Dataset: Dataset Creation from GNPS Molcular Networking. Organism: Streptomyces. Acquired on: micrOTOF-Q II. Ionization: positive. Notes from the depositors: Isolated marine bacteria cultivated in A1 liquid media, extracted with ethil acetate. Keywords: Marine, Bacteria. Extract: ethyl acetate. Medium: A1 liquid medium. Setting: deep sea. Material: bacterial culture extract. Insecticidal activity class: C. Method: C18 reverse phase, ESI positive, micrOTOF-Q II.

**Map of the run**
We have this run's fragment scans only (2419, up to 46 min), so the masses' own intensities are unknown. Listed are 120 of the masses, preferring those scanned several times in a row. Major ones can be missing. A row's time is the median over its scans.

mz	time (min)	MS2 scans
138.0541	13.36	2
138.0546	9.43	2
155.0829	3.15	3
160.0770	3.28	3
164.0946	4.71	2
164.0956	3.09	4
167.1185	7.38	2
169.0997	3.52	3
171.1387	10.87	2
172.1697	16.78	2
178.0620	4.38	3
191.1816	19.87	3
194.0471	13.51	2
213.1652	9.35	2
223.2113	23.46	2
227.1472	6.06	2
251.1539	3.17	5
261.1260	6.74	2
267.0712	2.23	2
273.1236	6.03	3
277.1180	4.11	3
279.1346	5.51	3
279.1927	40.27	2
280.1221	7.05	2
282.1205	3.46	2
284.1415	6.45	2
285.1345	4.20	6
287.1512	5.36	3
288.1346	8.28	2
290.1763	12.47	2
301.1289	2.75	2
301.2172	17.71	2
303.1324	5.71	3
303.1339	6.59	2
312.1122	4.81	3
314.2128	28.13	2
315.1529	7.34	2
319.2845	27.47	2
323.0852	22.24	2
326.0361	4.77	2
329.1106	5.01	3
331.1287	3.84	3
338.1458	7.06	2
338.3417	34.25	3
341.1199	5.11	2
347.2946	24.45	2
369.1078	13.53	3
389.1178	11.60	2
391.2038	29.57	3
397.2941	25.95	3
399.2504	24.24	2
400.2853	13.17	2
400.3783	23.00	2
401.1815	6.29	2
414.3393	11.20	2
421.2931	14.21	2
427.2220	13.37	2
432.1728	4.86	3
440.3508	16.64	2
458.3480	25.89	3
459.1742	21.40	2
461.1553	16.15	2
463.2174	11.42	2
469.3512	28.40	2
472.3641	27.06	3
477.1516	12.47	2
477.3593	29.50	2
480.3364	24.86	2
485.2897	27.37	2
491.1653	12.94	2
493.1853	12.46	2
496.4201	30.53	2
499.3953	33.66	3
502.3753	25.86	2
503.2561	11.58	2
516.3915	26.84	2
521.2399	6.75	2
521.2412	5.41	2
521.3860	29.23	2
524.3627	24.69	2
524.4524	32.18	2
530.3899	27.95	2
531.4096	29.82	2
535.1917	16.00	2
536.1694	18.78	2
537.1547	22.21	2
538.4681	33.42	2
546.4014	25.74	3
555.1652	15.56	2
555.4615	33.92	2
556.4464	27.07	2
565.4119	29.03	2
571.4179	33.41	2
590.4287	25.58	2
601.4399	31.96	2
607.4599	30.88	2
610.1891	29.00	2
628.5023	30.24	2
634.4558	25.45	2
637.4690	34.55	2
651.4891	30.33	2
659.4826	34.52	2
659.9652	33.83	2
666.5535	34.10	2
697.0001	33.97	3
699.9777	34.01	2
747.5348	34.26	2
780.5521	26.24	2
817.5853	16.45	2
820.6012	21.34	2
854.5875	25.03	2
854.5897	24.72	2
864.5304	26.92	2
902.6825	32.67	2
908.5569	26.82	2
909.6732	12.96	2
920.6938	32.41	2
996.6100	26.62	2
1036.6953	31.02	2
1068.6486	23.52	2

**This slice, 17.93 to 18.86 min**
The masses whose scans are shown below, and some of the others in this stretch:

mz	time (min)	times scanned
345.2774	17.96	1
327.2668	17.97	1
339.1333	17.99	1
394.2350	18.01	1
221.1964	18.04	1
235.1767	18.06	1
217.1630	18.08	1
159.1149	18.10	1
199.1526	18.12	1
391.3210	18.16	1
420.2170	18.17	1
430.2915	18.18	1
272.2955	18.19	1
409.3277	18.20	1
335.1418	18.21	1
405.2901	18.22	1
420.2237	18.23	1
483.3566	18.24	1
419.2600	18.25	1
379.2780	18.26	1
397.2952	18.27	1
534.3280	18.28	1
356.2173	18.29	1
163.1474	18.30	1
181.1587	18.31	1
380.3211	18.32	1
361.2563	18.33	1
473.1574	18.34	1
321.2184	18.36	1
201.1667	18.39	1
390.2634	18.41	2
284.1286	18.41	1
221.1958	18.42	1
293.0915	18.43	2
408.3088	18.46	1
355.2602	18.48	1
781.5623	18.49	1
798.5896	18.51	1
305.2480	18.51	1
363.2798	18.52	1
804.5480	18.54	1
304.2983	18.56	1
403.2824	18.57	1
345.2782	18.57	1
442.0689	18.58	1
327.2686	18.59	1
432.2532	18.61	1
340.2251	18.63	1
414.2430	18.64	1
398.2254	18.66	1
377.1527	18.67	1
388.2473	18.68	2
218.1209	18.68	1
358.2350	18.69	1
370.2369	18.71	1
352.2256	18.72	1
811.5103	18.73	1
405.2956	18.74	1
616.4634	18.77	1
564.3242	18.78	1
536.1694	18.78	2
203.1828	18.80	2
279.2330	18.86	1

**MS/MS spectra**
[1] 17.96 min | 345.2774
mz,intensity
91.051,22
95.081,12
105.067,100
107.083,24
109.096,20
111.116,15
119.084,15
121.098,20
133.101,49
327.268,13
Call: Tentative formulas, best first: C21H38NaO2+ 0.13. Fragments with one fitting formula: 111.116 C8H15+.

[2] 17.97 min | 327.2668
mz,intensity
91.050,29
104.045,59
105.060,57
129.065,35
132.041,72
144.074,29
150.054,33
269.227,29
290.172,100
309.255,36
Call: Losses from the precursor: H2O to 309.255.

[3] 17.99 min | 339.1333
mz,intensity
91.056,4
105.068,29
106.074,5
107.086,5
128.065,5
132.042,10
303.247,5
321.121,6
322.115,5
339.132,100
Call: Losses from the precursor: H2O to 321.121. Fragments with one fitting formula: 107.086 C8H11+.

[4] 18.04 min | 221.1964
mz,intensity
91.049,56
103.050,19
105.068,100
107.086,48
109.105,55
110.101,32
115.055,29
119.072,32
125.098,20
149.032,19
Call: Not annotated.

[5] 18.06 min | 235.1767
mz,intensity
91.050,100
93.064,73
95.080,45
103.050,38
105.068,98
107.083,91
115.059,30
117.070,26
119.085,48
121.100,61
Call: Tentative formulas, best first: C9H23N4O3+ 0.11.

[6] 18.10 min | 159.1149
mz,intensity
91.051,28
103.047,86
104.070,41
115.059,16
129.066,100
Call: Tentative composition C10H16Na+. Some main peaks are unassigned, so the spectrum may be mixed.

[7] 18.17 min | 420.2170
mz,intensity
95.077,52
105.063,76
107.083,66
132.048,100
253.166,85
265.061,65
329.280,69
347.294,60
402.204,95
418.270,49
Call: Losses from the precursor: H2O to 402.204.

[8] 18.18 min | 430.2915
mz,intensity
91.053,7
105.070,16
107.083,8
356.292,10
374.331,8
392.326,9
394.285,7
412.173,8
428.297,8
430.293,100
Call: The ion is C24H41NNaO4+. Another ion of the same compound would help confirm this.

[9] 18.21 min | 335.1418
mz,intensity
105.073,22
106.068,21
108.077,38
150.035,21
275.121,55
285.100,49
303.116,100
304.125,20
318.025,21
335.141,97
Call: Losses from the precursor: CH4O to 303.116, C2H4O2 to 275.121.

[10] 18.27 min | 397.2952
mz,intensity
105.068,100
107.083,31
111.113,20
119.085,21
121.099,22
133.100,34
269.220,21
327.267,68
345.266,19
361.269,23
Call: Tentative composition C23H41O5+. Estimated probability 0.60.
Structure candidates for C23H40O5 [M+H]+, most likely first:
CC1CCC2C3(C)COC(C)(C)OC3CCC2(C)C12CCC(CO)(CCO)O2 (0.19)
other (0.81)
Peak assignments:
361.269 C23H37O3+
345.266 C19H37O5+
133.100 C10H13+
121.099 C9H13+
119.085 C9H11+
107.083 C8H11+
105.068 C8H9+

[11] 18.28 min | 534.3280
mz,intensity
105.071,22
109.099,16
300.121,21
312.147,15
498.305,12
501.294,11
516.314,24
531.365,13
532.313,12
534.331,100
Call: Losses from the precursor: H2O to 516.314, 2 H2O to 498.305.

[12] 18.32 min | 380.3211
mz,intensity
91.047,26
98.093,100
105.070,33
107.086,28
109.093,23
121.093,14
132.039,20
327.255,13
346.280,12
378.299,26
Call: Fragments with one fitting formula: 107.086 C8H11+.

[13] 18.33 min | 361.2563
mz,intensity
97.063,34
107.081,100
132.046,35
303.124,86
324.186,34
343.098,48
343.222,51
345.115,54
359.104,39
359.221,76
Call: No annotation.

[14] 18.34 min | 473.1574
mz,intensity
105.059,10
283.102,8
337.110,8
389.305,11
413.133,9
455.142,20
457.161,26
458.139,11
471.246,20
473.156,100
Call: Losses from the precursor: H2O to 455.142, C2H4O2 to 413.133.

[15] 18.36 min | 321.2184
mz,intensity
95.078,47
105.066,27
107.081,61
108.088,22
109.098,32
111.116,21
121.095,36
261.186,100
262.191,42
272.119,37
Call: Fragments with one fitting formula: 121.095 C4H13N2O2+, 111.116 C8H15+.

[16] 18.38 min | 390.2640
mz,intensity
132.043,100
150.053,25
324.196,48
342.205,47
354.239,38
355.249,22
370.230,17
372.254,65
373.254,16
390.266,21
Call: Tentative composition C23H36NO4+. Estimated probability 0.84.
Peak assignments:
390.266 C23H36NO4+ (precursor)
372.254 C23H34NO3+
354.239 C23H32NO2+
342.205 C21H28NO3+
324.196 C21H26NO2+
150.053 C8H8NO2+
132.043 C8H6NO+

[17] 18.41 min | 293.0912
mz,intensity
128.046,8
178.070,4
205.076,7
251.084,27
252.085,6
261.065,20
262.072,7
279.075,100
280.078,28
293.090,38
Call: C17H13N2O3+; most likely C17H12N2O3 as [M+H]+. No structure assigned. Estimated probability 0.88.
Structure candidates for C17H12N2O3 [M+H]+, most likely first:
methyl 1-(furan-3-yl)-9H-pyrido[3,4-b]indole-3-carboxylate, COC(=O)c1cc2c([nH]c3ccccc32)c(-c2ccoc2)n1 (0.43)
methyl 1-(furan-2-yl)-9H-pyrido[3,4-b]indole-3-carboxylate, COC(=O)c1cc2c([nH]c3ccccc32)c(-c2ccco2)n1 (0.18)
COC(=O)c1ccnc2cc(-c3cc4ccccc4o3)[nH]c12 (0.07)
other (0.32)
Peak assignments:
293.090 C17H13N2O3+ (precursor)
279.075 C16H11N2O3+
261.065 C16H9N2O2+
205.076 C14H9N2+

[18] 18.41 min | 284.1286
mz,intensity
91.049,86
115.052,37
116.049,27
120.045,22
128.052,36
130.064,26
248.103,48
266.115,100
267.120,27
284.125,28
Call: Tentative composition C17H18NO3+. Estimated probability 0.60.
Peak assignments:
284.125 C17H18NO3+ (precursor)
266.115 C17H16NO2+
248.103 C17H14NO+
130.064 C9H8N+
120.045 C7H6NO+
116.049 C8H6N+
115.052 C9H7+

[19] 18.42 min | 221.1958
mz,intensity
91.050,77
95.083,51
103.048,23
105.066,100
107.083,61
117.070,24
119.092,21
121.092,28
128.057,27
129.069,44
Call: Unassigned.

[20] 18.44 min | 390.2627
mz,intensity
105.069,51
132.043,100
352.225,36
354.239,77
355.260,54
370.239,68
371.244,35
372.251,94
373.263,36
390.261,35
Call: Tentative composition C23H36NO4+. Estimated probability 0.73.
Peak assignments:
390.261 C23H36NO4+ (precursor)
372.251 C23H34NO3+
354.239 C23H32NO2+
132.043 C8H6NO+
105.069 C8H9+

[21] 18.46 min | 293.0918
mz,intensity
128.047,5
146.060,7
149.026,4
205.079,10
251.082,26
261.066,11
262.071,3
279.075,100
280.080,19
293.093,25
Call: C17H13N2O3+; most likely C17H12N2O3 as [M+H]+. No structure assigned. Estimated probability 0.88.
Structure candidates for C17H12N2O3 [M+H]+, most likely first:
methyl 1-(furan-3-yl)-9H-pyrido[3,4-b]indole-3-carboxylate, COC(=O)c1cc2c([nH]c3ccccc32)c(-c2ccoc2)n1 (0.43)
methyl 1-(furan-2-yl)-9H-pyrido[3,4-b]indole-3-carboxylate, COC(=O)c1cc2c([nH]c3ccccc32)c(-c2ccco2)n1 (0.18)
COC(=O)c1ccnc2cc(-c3cc4ccccc4o3)[nH]c12 (0.07)
other (0.32)
Peak assignments:
293.093 C17H13N2O3+ (precursor)
279.075 C16H11N2O3+
261.066 C16H9N2O2+
251.082 C15H11N2O2+
146.060 C9H8NO+

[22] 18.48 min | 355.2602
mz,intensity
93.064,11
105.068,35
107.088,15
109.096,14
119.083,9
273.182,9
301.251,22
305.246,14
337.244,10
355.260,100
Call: The ion is C24H35O2+. Possibly formed in the source.

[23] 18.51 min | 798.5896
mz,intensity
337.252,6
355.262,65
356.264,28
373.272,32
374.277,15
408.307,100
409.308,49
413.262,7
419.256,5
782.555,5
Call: The ion is C48H80NO8+. Another ion of the same compound would help confirm this. Estimated probability 0.95.
Peak assignments:
782.555 C47H76NO8+
419.256 C28H35O3+
413.262 C26H37O4+
408.307 C24H42NO4+
373.272 C24H37O3+
355.262 C24H35O2+
337.252 C24H33O+

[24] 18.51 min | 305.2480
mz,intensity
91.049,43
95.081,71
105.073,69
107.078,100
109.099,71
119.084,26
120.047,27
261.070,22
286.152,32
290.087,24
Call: Tentative composition C20H33O2+. Some main peaks are unassigned, so the spectrum may be mixed.

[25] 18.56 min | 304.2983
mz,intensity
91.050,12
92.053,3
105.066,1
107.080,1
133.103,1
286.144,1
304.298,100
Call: Tentative composition C21H38N+. A better scan would help confirm this.

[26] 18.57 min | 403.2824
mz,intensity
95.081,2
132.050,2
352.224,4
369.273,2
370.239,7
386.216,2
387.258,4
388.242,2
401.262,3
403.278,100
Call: Tentative composition C25H39O4+. A better scan would help confirm this.

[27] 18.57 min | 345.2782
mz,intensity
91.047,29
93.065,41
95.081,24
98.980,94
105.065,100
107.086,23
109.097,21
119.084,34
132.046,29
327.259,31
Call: Fragments with one fitting formula: 107.086 C8H11+.

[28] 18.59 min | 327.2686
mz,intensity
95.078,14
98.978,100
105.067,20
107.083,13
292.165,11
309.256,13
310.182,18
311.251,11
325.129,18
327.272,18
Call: Losses from the precursor: H2O to 309.256.

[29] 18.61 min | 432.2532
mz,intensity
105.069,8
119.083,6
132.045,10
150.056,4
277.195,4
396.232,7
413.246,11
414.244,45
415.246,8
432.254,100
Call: Tentative formulas, best first: C20H38N3O5S+ 0.39. Losses from the precursor: 2 H2O to 396.232.

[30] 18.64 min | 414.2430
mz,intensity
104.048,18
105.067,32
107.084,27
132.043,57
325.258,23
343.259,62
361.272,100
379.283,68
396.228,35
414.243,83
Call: Losses from the precursor: H2O to 396.228.

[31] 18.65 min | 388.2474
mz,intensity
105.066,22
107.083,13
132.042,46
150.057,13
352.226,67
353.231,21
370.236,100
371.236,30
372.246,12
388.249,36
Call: Tentative composition C23H34NO4+. Estimated probability 0.58.
Peak assignments:
388.249 C23H34NO4+ (precursor)
370.236 C23H32NO3+
352.226 C23H30NO2+
132.042 C8H6NO+
107.083 C8H11+

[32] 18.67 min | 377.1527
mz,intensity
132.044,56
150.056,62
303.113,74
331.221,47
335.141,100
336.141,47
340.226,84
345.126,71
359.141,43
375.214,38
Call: Losses from the precursor: H2O to 359.141, CH4O to 345.126, C2H2O to 335.141.

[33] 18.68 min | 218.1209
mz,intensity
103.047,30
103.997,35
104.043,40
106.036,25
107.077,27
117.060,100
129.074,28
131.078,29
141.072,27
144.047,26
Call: No confident match or formula.

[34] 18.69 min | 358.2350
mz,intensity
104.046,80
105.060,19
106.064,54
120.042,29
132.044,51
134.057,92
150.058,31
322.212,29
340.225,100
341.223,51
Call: Losses from the precursor: H2O to 340.225, 2 H2O to 322.212.

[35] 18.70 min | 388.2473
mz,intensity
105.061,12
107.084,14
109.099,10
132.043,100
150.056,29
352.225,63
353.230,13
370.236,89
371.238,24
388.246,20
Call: Tentative composition C23H34NO4+. Estimated probability 0.71.
Peak assignments:
388.246 C23H34NO4+ (precursor)
370.236 C23H32NO3+
352.225 C23H30NO2+
150.056 C8H8NO2+
132.043 C8H6NO+
109.099 C8H13+
107.084 C8H11+

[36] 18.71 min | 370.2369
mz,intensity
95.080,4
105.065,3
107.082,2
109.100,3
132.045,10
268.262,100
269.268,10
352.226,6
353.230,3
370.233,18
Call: Tentative composition C23H32NO3+. Another ion of the same compound would help confirm this. Some main peaks are unassigned, so the spectrum may be mixed.

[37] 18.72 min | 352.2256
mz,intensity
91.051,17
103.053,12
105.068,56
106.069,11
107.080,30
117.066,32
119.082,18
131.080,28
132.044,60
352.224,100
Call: Tentative formulas, best first: C18H30N3O4+ 0.27.

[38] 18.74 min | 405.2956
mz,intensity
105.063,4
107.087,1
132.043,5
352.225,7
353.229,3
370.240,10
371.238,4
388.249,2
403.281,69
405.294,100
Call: Tentative formulas, best first: C20H41N2O6+ 0.10. Fragments with one fitting formula: 105.063 C3H9N2O2+.

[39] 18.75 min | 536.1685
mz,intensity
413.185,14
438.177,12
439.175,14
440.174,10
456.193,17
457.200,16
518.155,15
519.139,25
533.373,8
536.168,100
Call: Losses from the precursor: NH3 to 519.139, H2O to 518.155.

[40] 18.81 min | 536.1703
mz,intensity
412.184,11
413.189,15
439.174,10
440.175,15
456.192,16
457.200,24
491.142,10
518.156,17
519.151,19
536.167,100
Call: Losses from the precursor: H2O to 518.156, CH3NO to 491.142.

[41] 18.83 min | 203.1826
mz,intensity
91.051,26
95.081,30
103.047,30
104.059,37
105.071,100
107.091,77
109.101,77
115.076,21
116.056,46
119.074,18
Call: Unknown.

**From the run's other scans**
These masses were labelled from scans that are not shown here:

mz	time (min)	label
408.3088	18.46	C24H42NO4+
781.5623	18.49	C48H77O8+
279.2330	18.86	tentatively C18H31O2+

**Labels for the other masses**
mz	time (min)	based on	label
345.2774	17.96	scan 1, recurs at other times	unassigned (perhaps background, or a peak's tail)
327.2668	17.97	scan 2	unassigned
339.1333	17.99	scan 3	unassigned
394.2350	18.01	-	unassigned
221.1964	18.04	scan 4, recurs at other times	unassigned (perhaps background, or a peak's tail)
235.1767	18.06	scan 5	unassigned
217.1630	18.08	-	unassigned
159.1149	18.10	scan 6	tentatively C10H16Na+ (the spectrum may be mixed)
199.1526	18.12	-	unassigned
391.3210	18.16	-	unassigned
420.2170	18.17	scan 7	unassigned
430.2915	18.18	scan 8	probably C24H41NNaO4+
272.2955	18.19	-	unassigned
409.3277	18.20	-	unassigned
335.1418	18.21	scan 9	unassigned
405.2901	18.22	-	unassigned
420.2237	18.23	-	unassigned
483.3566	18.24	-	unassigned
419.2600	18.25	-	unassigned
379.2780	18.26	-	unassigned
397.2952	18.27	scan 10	tentatively C23H41O5+
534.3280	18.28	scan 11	unassigned
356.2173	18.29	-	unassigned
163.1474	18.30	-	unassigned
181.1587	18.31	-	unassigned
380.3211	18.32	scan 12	unassigned
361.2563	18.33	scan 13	unassigned
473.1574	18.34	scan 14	unassigned
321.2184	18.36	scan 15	unassigned
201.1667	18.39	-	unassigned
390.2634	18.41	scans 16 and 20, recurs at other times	tentatively C23H36NO4+ (perhaps background, or a peak's tail)
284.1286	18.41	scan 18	tentatively C17H18NO3+
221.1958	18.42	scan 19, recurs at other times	unassigned (perhaps background, or a peak's tail)
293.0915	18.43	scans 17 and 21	probably C17H12N2O3 [M+H]+
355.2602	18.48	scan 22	probably C24H35O2+
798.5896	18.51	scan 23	probably C48H80NO8+
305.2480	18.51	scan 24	tentatively C20H33O2+ (the spectrum may be mixed)
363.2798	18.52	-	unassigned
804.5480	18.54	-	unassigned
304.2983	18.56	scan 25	tentatively C21H38N+
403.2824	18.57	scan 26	tentatively C25H39O4+
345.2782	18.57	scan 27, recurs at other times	unassigned (perhaps background, or a peak's tail)
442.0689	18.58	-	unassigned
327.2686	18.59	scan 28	unassigned
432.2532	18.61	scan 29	unassigned
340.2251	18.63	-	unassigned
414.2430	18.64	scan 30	unassigned
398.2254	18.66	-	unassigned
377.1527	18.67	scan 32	unassigned
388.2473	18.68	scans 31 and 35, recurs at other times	tentatively C23H34NO4+ (perhaps background, or a peak's tail)
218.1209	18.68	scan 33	unassigned
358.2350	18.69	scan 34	unassigned
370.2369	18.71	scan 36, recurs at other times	tentatively C23H32NO3+ (the spectrum may be mixed) (perhaps background, or a peak's tail)
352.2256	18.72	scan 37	unassigned
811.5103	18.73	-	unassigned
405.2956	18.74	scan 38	unassigned
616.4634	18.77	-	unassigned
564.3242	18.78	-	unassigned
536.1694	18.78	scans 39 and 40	unassigned
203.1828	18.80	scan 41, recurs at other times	unassigned (perhaps background, or a peak's tail)